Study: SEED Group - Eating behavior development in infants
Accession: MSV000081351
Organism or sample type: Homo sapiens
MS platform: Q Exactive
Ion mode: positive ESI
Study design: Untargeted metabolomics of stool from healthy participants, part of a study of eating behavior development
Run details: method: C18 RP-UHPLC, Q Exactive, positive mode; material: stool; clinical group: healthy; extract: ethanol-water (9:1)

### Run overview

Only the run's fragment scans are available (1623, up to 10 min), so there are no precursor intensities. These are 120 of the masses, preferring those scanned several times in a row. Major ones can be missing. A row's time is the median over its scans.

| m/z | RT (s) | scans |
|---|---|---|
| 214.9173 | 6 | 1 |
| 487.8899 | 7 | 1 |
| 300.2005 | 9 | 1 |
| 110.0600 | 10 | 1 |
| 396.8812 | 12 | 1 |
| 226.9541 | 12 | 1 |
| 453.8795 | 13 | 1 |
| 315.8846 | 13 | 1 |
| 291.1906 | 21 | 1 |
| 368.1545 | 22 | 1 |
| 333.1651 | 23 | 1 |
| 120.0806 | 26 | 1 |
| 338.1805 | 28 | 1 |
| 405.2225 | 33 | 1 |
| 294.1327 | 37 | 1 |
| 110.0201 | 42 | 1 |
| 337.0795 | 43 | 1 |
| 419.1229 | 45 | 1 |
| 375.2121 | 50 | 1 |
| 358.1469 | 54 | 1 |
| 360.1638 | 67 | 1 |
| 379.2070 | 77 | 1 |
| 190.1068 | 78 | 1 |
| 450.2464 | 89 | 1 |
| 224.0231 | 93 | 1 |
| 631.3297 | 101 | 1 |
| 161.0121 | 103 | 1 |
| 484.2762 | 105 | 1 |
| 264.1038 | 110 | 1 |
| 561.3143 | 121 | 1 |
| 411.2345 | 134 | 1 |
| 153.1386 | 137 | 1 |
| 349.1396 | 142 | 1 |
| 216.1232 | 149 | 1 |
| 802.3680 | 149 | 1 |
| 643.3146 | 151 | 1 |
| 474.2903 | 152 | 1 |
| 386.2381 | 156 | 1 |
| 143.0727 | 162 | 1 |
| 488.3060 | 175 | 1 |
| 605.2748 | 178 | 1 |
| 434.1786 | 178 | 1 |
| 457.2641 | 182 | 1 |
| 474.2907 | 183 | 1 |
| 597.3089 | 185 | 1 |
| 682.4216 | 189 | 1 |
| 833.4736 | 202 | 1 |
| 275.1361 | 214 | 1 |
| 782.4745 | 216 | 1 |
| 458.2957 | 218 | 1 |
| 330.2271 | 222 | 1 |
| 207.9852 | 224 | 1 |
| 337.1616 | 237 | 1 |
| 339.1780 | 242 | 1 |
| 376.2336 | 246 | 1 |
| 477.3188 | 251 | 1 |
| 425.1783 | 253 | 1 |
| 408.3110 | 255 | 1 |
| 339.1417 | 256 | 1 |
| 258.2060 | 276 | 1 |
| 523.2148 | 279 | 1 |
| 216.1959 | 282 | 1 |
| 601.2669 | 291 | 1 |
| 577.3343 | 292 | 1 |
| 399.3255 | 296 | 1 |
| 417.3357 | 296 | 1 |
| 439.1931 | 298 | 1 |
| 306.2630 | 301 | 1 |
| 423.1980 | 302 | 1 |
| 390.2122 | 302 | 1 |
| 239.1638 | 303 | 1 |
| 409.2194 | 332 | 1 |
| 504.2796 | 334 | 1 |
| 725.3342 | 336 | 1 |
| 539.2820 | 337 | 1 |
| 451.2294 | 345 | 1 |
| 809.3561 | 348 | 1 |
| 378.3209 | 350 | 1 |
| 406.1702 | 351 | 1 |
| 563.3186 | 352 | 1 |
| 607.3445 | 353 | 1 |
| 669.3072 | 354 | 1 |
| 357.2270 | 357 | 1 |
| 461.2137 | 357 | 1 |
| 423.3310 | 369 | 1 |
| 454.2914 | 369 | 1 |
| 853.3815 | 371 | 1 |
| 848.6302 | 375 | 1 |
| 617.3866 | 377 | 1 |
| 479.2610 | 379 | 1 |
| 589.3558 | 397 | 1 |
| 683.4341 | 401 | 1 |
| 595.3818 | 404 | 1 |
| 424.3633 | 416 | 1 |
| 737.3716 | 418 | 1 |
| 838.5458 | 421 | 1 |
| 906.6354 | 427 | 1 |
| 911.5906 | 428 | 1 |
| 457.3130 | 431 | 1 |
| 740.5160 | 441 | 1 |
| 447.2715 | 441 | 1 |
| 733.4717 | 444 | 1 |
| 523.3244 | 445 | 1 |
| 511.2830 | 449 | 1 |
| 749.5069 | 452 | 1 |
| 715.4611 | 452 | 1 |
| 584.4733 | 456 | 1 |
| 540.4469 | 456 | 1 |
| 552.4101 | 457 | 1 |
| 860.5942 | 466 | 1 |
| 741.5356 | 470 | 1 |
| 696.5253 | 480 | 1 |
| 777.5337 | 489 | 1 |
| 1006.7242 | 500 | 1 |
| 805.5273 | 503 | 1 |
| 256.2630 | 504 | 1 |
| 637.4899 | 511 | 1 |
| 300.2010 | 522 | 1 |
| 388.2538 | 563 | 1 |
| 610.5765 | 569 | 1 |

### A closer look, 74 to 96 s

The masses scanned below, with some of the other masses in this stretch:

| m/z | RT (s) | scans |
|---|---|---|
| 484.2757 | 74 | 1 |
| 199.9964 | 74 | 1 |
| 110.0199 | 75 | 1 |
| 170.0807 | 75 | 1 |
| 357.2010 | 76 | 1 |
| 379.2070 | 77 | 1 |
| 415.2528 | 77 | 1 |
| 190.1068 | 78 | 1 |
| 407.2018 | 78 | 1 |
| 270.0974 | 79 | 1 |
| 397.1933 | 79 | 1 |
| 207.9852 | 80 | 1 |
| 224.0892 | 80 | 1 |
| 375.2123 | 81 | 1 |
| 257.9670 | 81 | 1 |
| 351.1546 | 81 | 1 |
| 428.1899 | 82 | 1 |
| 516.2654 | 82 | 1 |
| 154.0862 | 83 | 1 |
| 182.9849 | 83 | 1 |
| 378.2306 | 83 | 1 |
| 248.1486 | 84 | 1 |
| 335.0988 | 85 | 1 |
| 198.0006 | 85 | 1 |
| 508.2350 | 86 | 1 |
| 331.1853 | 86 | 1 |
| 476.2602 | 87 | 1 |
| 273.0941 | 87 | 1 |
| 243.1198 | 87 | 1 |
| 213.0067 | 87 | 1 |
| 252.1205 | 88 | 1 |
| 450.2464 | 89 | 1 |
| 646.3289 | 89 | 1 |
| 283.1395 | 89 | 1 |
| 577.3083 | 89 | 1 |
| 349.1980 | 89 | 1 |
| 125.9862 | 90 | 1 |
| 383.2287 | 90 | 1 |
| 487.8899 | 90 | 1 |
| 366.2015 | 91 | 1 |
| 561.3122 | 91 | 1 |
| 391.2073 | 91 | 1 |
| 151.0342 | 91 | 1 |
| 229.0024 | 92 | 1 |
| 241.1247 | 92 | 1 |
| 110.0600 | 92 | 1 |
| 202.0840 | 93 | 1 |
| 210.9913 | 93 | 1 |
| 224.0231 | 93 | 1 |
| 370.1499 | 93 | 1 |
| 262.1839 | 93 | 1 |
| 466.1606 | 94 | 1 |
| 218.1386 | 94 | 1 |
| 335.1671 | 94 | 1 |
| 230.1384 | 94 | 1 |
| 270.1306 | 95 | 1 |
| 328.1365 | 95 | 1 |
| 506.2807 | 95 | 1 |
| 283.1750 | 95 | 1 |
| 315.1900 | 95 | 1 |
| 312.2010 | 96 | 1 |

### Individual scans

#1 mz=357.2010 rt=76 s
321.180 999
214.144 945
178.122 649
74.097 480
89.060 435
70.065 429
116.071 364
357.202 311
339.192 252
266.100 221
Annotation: C17H29N2O6+; most likely C17H28N2O6 as [M+H]+. No structure assigned. Likely class: Carboxylic acids and derivatives.
Peak formulas, by exact mass: 70.065 C4H8N+; 74.097 C4H12N+; 89.060 C4H9O2+; 116.071 C5H10NO2+; 178.122 C11H16NO+; 214.144 C11H20NO3+; 321.180 C17H25N2O4+; 339.192 C17H27N2O5+; 357.202 C17H29N2O6+ (precursor)

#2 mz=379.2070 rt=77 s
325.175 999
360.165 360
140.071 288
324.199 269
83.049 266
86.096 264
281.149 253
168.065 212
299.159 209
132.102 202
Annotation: Losses from the precursor: 3 H2O to 325.175. Ranked ion formulas (unconfirmed): C16H31N2O8+ 0.89. If right, neutral C16H30N2O8, [M+H]+. Assuming C16H31N2O8+: fragment formulas: 325.175 C16H25N2O5+, 299.159 C14H23N2O5+, 281.149 C14H21N2O4+, 168.065 C8H10NO3+, 140.071 C7H10NO2+, 132.102 C6H14NO2+, 86.096 C5H12N+, 83.049 C5H7O+.

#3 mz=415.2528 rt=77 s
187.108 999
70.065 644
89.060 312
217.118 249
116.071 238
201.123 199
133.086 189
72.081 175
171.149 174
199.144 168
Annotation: C19H35N4O6+; most likely C19H34N4O6 as [M+H]+. No structure assigned.
Peak formulas, by exact mass: 70.065 C4H8N+; 72.081 C4H10N+; 89.060 C4H9O2+; 116.071 C5H10NO2+; 171.149 C9H19N2O+; 187.108 C8H15N2O3+; 199.144 C10H19N2O2+; 201.123 C9H17N2O3+; 217.118 C9H17N2O4+

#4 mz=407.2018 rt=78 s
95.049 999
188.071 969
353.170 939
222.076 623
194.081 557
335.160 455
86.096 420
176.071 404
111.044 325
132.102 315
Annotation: C17H31N2O9+; most likely C17H30N2O9 as [M+H]+. No structure assigned.
Peak formulas, by exact mass: 86.096 C5H12N+; 95.049 C6H7O+; 111.044 C6H7O2+; 132.102 C6H14NO2+; 176.071 C10H10NO2+; 188.071 C11H10NO2+; 194.081 C10H12NO3+; 222.076 C11H12NO4+; 335.160 C17H23N2O5+; 353.170 C17H25N2O6+

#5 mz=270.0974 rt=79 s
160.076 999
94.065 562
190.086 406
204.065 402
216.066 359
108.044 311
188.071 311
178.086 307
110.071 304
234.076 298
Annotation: Ion formula C12H16NO6+; adduct and structure open.
Peak formulas, by exact mass: 94.065 C6H8N+; 108.044 C6H6NO+; 160.076 C10H10NO+; 178.086 C10H12NO2+; 188.071 C11H10NO2+; 190.086 C11H12NO2+; 204.065 C11H10NO3+; 216.066 C12H10NO3+; 234.076 C12H12NO4+

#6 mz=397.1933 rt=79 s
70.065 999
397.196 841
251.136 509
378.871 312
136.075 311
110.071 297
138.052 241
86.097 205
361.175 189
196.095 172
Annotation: C17H30N2NaO7+; most likely C17H30N2O7 as [M+Na]+. No structure assigned. This ion alone may not settle the call.
Peak formulas, by exact mass: 70.065 C4H8N+; 86.097 C5H12N+; 136.075 C8H10NO+; 138.052 C5H9NNaO2+; 196.095 C8H15NNaO3+; 251.136 C11H20N2NaO3+; 397.196 C17H30N2NaO7+ (precursor)

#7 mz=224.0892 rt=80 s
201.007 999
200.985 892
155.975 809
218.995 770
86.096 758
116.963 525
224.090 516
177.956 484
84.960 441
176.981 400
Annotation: Tentative composition C9H15NNaO4+. This ion alone may not settle the call. Much of the strong signal is not assigned to this ion.

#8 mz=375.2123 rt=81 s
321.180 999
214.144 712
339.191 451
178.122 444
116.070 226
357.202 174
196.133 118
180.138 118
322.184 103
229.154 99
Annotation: Comes out with scan 6, and together they fit one molecule, C17H30N2O7, as [M+Na]+ there and [M+H]+ here. That would make the ion C17H31N2O7+.
Peak formulas, by exact mass: 116.070 C5H10NO2+; 178.122 C11H16NO+; 180.138 C11H18NO+; 196.133 C11H18NO2+; 214.144 C11H20NO3+; 229.154 C11H21N2O3+; 321.180 C17H25N2O4+; 339.191 C17H27N2O5+; 357.202 C17H29N2O6+

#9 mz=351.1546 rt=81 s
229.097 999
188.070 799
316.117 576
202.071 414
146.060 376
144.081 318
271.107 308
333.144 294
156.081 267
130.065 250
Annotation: C17H23N2O6+; most likely C17H22N2O6 as [M+H]+. No structure assigned.
Peak formulas, by exact mass: 130.065 C9H8N+; 144.081 C10H10N+; 146.060 C9H8NO+; 156.081 C11H10N+; 188.070 C11H10NO2+; 202.071 C8H12NO5+; 229.097 C13H13N2O2+; 271.107 C15H15N2O3+; 316.117 C17H18NO5+; 333.144 C17H21N2O5+

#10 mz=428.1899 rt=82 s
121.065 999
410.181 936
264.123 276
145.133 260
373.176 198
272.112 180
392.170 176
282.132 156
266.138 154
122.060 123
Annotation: Tentative composition C20H30NO9+.
Peak formulas, by exact mass: 121.065 C8H9O+; 122.060 C7H8NO+; 264.123 C14H18NO4+; 266.138 C14H20NO4+; 272.112 C12H18NO6+; 392.170 C20H26NO7+; 410.181 C20H28NO8+

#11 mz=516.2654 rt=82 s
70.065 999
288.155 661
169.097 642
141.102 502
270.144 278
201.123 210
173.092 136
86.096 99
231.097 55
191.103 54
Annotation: C22H38N5O9+; most likely C22H37N5O9 as [M+H]+. No structure assigned. Likely class: Polypeptides.
Peak formulas, by exact mass: 70.065 C4H8N+; 86.096 C5H12N+; 141.102 C7H13N2O+; 169.097 C8H13N2O2+; 173.092 C7H13N2O3+; 191.103 C7H15N2O4+; 201.123 C9H17N2O3+; 231.097 C9H15N2O5+; 270.144 C12H20N3O4+; 288.155 C12H22N3O5+
Structure candidates for C22H37N5O9 [M+H]+, most likely first: CC(C)CC(NC(=O)C(N)CC(=O)O)C(=O)N1CCCC1C(=O)NC(C)C(=O)NC(C(=O)O)C(C)O (in silico) (0.06); CCC(C)C(NC(=O)C(N)CC(=O)O)C(=O)N1CCCC1C(=O)NC(C)C(=O)NC(C(=O)O)C(C)O (in silico) (0.05); something else (0.89)

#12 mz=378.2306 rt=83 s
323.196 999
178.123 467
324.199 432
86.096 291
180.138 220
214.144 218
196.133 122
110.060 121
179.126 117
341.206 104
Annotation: Low-mass fragments fit 110.060 C6H8NO+, 86.096 C5H12N+.

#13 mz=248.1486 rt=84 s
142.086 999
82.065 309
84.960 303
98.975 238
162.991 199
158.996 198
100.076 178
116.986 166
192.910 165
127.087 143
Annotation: C11H22NO5+; most likely C11H21NO5 as [M+H]+. No structure assigned. A better scan would help confirm this.
Peak formulas, by exact mass: 82.065 C5H8N+; 100.076 C5H10NO+; 142.086 C7H12NO2+
Structure candidates for C11H21NO5 [M+H]+, most likely first: 5-[(2,4-dihydroxy-3,3-dimethylbutanoyl)amino]pentanoic acid, CC(C)(CO)C(O)C(=O)NCCCCC(=O)O (in silico) (0.11); CC(O)C(=O)CCNC(=O)C(O)C(C)(C)CO (0.03); something else (0.86)

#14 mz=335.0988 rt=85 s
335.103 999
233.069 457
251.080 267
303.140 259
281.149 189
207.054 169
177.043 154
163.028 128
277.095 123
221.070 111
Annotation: Likely metal adduct ion.

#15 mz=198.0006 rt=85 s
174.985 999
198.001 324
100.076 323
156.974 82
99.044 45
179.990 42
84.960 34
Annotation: Likely calcium adduct ion: CaC5H8N3OS+.

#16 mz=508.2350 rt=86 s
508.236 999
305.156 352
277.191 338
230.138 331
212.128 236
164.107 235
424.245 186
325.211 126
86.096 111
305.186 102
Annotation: C20H39NNaO12+; most likely C20H39NO12 as [M+Na]+. No structure assigned. A better scan would help confirm this.
Peak formulas, by exact mass: 86.096 C5H12N+; 164.107 C10H14NO+; 212.128 C11H18NO3+; 230.138 C11H20NO4+; 305.156 C12H26NaO7+; 508.236 C20H39NNaO12+ (precursor)
Structure candidates for C20H39NO12 [M+Na]+, most likely first: CC(=O)NC1C(OCCOCCOCCOCCOCCOCCO)OC(CO)C(O)C1O (in silico) (0.15); something else (0.85)

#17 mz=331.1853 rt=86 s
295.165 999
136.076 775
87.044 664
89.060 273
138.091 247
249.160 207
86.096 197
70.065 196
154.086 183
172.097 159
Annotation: Tentative composition C15H27N2O6+.
Peak formulas, by exact mass: 70.065 C4H8N+; 86.096 C5H12N+; 87.044 C4H7O2+; 89.060 C4H9O2+; 136.076 C8H10NO+; 138.091 C8H12NO+; 154.086 C8H12NO2+; 172.097 C8H14NO3+; 249.160 C14H21N2O2+; 295.165 C15H23N2O4+

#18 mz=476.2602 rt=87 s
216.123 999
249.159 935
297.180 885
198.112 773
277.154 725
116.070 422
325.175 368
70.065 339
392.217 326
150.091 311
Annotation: C21H38N3O9+; most likely C21H37N3O9 as [M+H]+. No structure assigned.
Peak formulas, by exact mass: 70.065 C4H8N+; 116.070 C5H10NO2+; 150.091 C9H12NO+; 198.112 C10H16NO3+; 216.123 C10H18NO4+; 249.159 C14H21N2O2+; 297.180 C15H25N2O4+; 325.175 C16H25N2O5+; 392.217 C20H30N3O5+
Structure candidates for C21H37N3O9 [M+H]+, most likely first: CC(C)C(NCC(=O)C(O)C(O)C(O)CO)C(=O)NC(C(=O)N1CCCC1C(=O)O)C(C)C (in silico) (0.11); something else (0.89)

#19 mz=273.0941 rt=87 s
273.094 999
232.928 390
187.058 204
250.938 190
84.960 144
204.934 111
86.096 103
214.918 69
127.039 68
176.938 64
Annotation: Likely inorganic or metal-containing ion. A better scan would help confirm this.

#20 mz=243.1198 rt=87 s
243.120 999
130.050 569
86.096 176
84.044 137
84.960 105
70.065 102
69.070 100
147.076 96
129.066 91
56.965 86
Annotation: Low-mass fragments fit 86.096 C5H12N+, 84.044 C4H6NO+, 69.070 C5H9+.

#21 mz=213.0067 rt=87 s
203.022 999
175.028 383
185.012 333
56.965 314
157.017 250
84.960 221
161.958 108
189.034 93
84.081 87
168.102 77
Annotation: Likely calcium adduct ion: CaC8H8NO2Na+.

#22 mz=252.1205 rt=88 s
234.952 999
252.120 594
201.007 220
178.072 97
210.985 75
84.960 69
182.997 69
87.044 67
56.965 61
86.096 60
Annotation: Tentative composition C11H19NNaO4+. This ion alone may not settle the call. Much of the strong signal is not assigned to this ion.

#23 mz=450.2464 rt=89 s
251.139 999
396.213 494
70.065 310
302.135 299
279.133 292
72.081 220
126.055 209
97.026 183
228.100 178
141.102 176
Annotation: Low-mass fragments fit 141.102 C7H13N2O+, 126.055 C6H8NO2+, 72.081 C4H10N+, 70.065 C4H8N+.

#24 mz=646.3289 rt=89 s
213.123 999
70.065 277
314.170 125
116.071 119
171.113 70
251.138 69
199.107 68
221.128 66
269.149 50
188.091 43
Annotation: Low-mass fragments fit 171.113 C8H15N2O2+, 116.071 C5H10NO2+, 70.065 C4H8N+.

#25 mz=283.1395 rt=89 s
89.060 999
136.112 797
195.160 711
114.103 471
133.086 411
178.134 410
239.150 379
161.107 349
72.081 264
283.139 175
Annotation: Losses from the precursor: CO2 to 239.150. Ranked ion formulas (unconfirmed): C12H19N4O4+ 0.76. If right, neutral C12H18N4O4, [M+H]+. Assuming C12H19N4O4+: fragments: 239.150 C11H19N4O2+, 195.160 C10H19N4+, 178.134 C10H16N3+, 161.107 C10H13N2+, 136.112 C9H14N+, 114.103 C5H12N3+, 89.060 C4H9O2+, 72.081 C4H10N+.

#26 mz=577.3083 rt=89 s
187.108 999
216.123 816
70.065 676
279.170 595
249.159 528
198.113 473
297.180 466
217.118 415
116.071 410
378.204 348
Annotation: Low-mass fragments fit 116.071 C5H10NO2+, 70.065 C4H8N+.

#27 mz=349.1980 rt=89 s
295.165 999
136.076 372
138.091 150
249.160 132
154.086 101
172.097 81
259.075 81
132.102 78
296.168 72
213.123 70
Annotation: Tentative composition C18H30NaO5+. The call may need more than this one scan.

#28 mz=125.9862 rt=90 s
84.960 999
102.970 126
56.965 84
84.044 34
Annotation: Likely calcium adduct ion: CaC3H4NO2+.

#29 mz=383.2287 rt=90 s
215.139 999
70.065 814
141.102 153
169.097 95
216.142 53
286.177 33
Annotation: C18H31N4O5+; most likely C18H30N4O5 as [M+H]+. No structure assigned. Likely class: Polypeptides.
Peak formulas, by exact mass: 70.065 C4H8N+; 141.102 C7H13N2O+; 169.097 C8H13N2O2+; 215.139 C10H19N2O3+
Structure candidates for C18H30N4O5 [M+H]+, most likely first: CC(NC(=O)C1CCCN1)C(=O)N1CCCC1C(=O)NC(C(=O)O)C(C)C (in silico) (0.21); something else (0.79)

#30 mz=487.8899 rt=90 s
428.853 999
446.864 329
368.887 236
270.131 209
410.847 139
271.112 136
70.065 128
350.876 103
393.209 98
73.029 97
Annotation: Likely inorganic or metal-containing ion.

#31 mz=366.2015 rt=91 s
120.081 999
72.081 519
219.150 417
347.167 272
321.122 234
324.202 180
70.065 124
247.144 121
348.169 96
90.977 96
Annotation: C18H28N3O5+; most likely C18H27N3O5 as [M+H]+. No structure assigned.
Peak formulas, by exact mass: 70.065 C4H8N+; 72.081 C4H10N+; 120.081 C8H10N+; 219.150 C13H19N2O+; 247.144 C14H19N2O2+

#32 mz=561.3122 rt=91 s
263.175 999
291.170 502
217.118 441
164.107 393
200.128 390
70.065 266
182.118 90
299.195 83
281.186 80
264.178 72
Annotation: Low-mass fragments fit 164.107 C10H14NO+, 70.065 C4H8N+. Ranked ion formulas (unconfirmed): C25H45N4O10+ 0.17.

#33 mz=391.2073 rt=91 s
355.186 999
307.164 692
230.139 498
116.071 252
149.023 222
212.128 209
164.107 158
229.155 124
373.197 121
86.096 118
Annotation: C17H31N2O8+; most likely C17H30N2O8 as [M+H]+. No structure assigned. Likely class: Carboxylic acids and derivatives.
Peak formulas, by exact mass: 86.096 C5H12N+; 116.071 C5H10NO2+; 149.023 C8H5O3+; 164.107 C10H14NO+; 212.128 C11H18NO3+; 229.155 C11H21N2O3+; 230.139 C11H20NO4+; 307.164 C16H23N2O4+; 355.186 C17H27N2O6+; 373.197 C17H29N2O7+
Structure candidates for C17H30N2O8 [M+H]+, most likely first: CC(C)CC(NCC(=O)C(O)C(O)C(O)CO)C(=O)N1CCCC1C(=O)O (in silico) (0.15); something else (0.85)

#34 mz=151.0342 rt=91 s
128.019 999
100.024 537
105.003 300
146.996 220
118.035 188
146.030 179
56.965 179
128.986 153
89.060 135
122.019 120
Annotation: Unknown.

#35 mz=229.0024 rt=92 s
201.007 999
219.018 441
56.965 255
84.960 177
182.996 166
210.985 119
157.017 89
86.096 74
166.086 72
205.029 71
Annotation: Likely calcium adduct ion: CaC7H9O6+.

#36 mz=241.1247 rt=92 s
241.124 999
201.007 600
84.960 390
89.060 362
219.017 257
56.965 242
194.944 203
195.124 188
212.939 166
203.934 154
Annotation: Low-mass fragments fit 89.060 C4H9O2+.

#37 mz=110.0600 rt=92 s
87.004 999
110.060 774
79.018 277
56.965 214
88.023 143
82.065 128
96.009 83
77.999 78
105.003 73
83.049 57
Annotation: Tentative composition C6H8NO+. Possibly formed in the source.

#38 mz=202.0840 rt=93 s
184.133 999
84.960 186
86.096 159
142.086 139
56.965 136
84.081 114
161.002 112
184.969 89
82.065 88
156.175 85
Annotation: Tentative composition C10H13NNaO2+. This ion alone may not settle the call. Much of the strong signal is not assigned to this ion.

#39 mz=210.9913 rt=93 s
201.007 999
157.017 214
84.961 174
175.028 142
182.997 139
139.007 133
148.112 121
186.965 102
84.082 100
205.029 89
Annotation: Likely calcium adduct ion: CaC7H7O5+.

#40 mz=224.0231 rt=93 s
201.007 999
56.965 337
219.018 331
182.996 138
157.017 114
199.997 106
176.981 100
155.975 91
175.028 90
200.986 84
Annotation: Likely calcium adduct ion: CaC8H10NO4+.

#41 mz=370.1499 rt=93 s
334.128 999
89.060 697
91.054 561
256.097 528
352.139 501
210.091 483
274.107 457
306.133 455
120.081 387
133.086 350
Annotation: Best formula C17H23NO8 as [M+H]+; not identified further.
Peak formulas, by exact mass: 89.060 C4H9O2+; 91.054 C7H7+; 120.081 C8H10N+; 210.091 C14H12NO+; 256.097 C15H14NO3+; 274.107 C15H16NO4+; 306.133 C16H20NO5+; 334.128 C17H20NO6+; 352.139 C17H22NO7+

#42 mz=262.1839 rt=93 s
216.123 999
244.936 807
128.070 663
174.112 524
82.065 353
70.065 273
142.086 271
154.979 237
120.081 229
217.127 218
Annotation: Low-mass fragments fit 70.065 C4H8N+.

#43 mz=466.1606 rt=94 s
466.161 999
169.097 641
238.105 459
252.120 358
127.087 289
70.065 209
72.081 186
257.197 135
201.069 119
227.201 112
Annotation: Low-mass fragments fit 169.097 C8H13N2O2+, 127.087 C6H11N2O+, 72.081 C4H10N+, 70.065 C4H8N+. Ranked ion formulas (unconfirmed): C25H28N3O2S2+ 0.11.

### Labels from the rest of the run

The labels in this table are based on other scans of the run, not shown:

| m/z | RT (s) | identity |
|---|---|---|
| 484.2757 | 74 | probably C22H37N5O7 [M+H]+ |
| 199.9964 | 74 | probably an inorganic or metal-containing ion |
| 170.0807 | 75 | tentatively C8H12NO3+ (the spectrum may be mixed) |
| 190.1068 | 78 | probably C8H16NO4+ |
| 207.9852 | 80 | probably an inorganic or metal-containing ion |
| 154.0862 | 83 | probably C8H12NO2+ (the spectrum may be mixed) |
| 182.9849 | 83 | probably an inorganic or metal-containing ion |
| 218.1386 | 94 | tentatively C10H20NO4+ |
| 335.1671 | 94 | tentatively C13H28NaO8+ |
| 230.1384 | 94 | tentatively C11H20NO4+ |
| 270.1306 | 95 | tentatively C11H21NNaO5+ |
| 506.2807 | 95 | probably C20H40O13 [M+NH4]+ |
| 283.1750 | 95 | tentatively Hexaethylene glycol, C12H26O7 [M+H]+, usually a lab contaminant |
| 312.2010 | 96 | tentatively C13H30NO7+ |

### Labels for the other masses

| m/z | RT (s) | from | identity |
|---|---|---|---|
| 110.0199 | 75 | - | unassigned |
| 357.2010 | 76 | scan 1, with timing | probably [M+H-H2O]+ of the molecule that gives 375.2123 (C17H30N2O7) |
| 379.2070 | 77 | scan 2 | unassigned |
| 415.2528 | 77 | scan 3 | probably C19H34N4O6 [M+H]+ |
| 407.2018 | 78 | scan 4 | probably C17H30N2O9 [M+H]+ |
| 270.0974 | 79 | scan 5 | C12H16NO6+ |
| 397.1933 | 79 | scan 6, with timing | probably [M+Na]+ of the molecule that gives 375.2123 (C17H30N2O7) |
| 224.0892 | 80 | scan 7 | tentatively C9H15NNaO4+ (the spectrum may be mixed) |
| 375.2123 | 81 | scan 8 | probably C17H30N2O7 [M+H]+ |
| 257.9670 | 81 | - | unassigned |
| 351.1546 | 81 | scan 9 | probably C17H22N2O6 [M+H]+ |
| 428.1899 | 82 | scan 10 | tentatively C20H30NO9+ |
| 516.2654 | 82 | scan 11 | probably C22H37N5O9 [M+H]+ |
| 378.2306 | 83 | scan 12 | unassigned |
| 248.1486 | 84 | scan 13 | probably C11H21NO5 [M+H]+ |
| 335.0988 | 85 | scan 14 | probably a metal adduct ion |
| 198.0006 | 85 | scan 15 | probably a calcium adduct ion |
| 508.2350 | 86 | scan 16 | probably C20H39NO12 [M+Na]+ |
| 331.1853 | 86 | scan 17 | tentatively C15H27N2O6+ |
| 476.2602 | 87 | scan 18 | probably C21H37N3O9 [M+H]+ |
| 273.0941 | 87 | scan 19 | probably an inorganic or metal-containing ion |
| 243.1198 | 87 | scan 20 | unassigned |
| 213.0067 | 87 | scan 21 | probably a calcium adduct ion |
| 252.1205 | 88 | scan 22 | tentatively C11H19NNaO4+ (the spectrum may be mixed) |
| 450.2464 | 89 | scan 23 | unassigned |
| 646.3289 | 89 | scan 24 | unassigned |
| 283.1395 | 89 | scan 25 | unassigned |
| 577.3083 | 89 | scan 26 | unassigned |
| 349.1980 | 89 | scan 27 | tentatively C18H30NaO5+ |
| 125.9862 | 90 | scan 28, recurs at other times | probably a calcium adduct ion (perhaps background, or a peak's tail) |
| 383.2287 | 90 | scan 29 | probably C18H30N4O5 [M+H]+ |
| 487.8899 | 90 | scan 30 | probably an inorganic or metal-containing ion |
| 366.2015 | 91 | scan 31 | probably C18H27N3O5 [M+H]+ |
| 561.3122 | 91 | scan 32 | unassigned |
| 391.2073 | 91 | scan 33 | probably C17H30N2O8 [M+H]+ |
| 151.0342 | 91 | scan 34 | unassigned |
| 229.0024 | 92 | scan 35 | probably a calcium adduct ion |
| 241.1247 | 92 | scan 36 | unassigned |
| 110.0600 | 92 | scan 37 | tentatively C6H8NO+ |
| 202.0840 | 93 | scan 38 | tentatively C10H13NNaO2+ (the spectrum may be mixed) |
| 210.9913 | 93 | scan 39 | probably a calcium adduct ion |
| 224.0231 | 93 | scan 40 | probably a calcium adduct ion |
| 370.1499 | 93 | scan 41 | probably C17H23NO8 [M+H]+ |
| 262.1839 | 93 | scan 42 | unassigned |
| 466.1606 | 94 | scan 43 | unassigned |
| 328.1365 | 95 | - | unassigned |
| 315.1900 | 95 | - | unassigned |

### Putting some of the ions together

- At 81 s, 3 masses probably come from one molecule, C17H30N2O7: 375.2123 [M+H]+, 397.1933 [M+Na]+ and 357.2010 [M+H-H2O]+.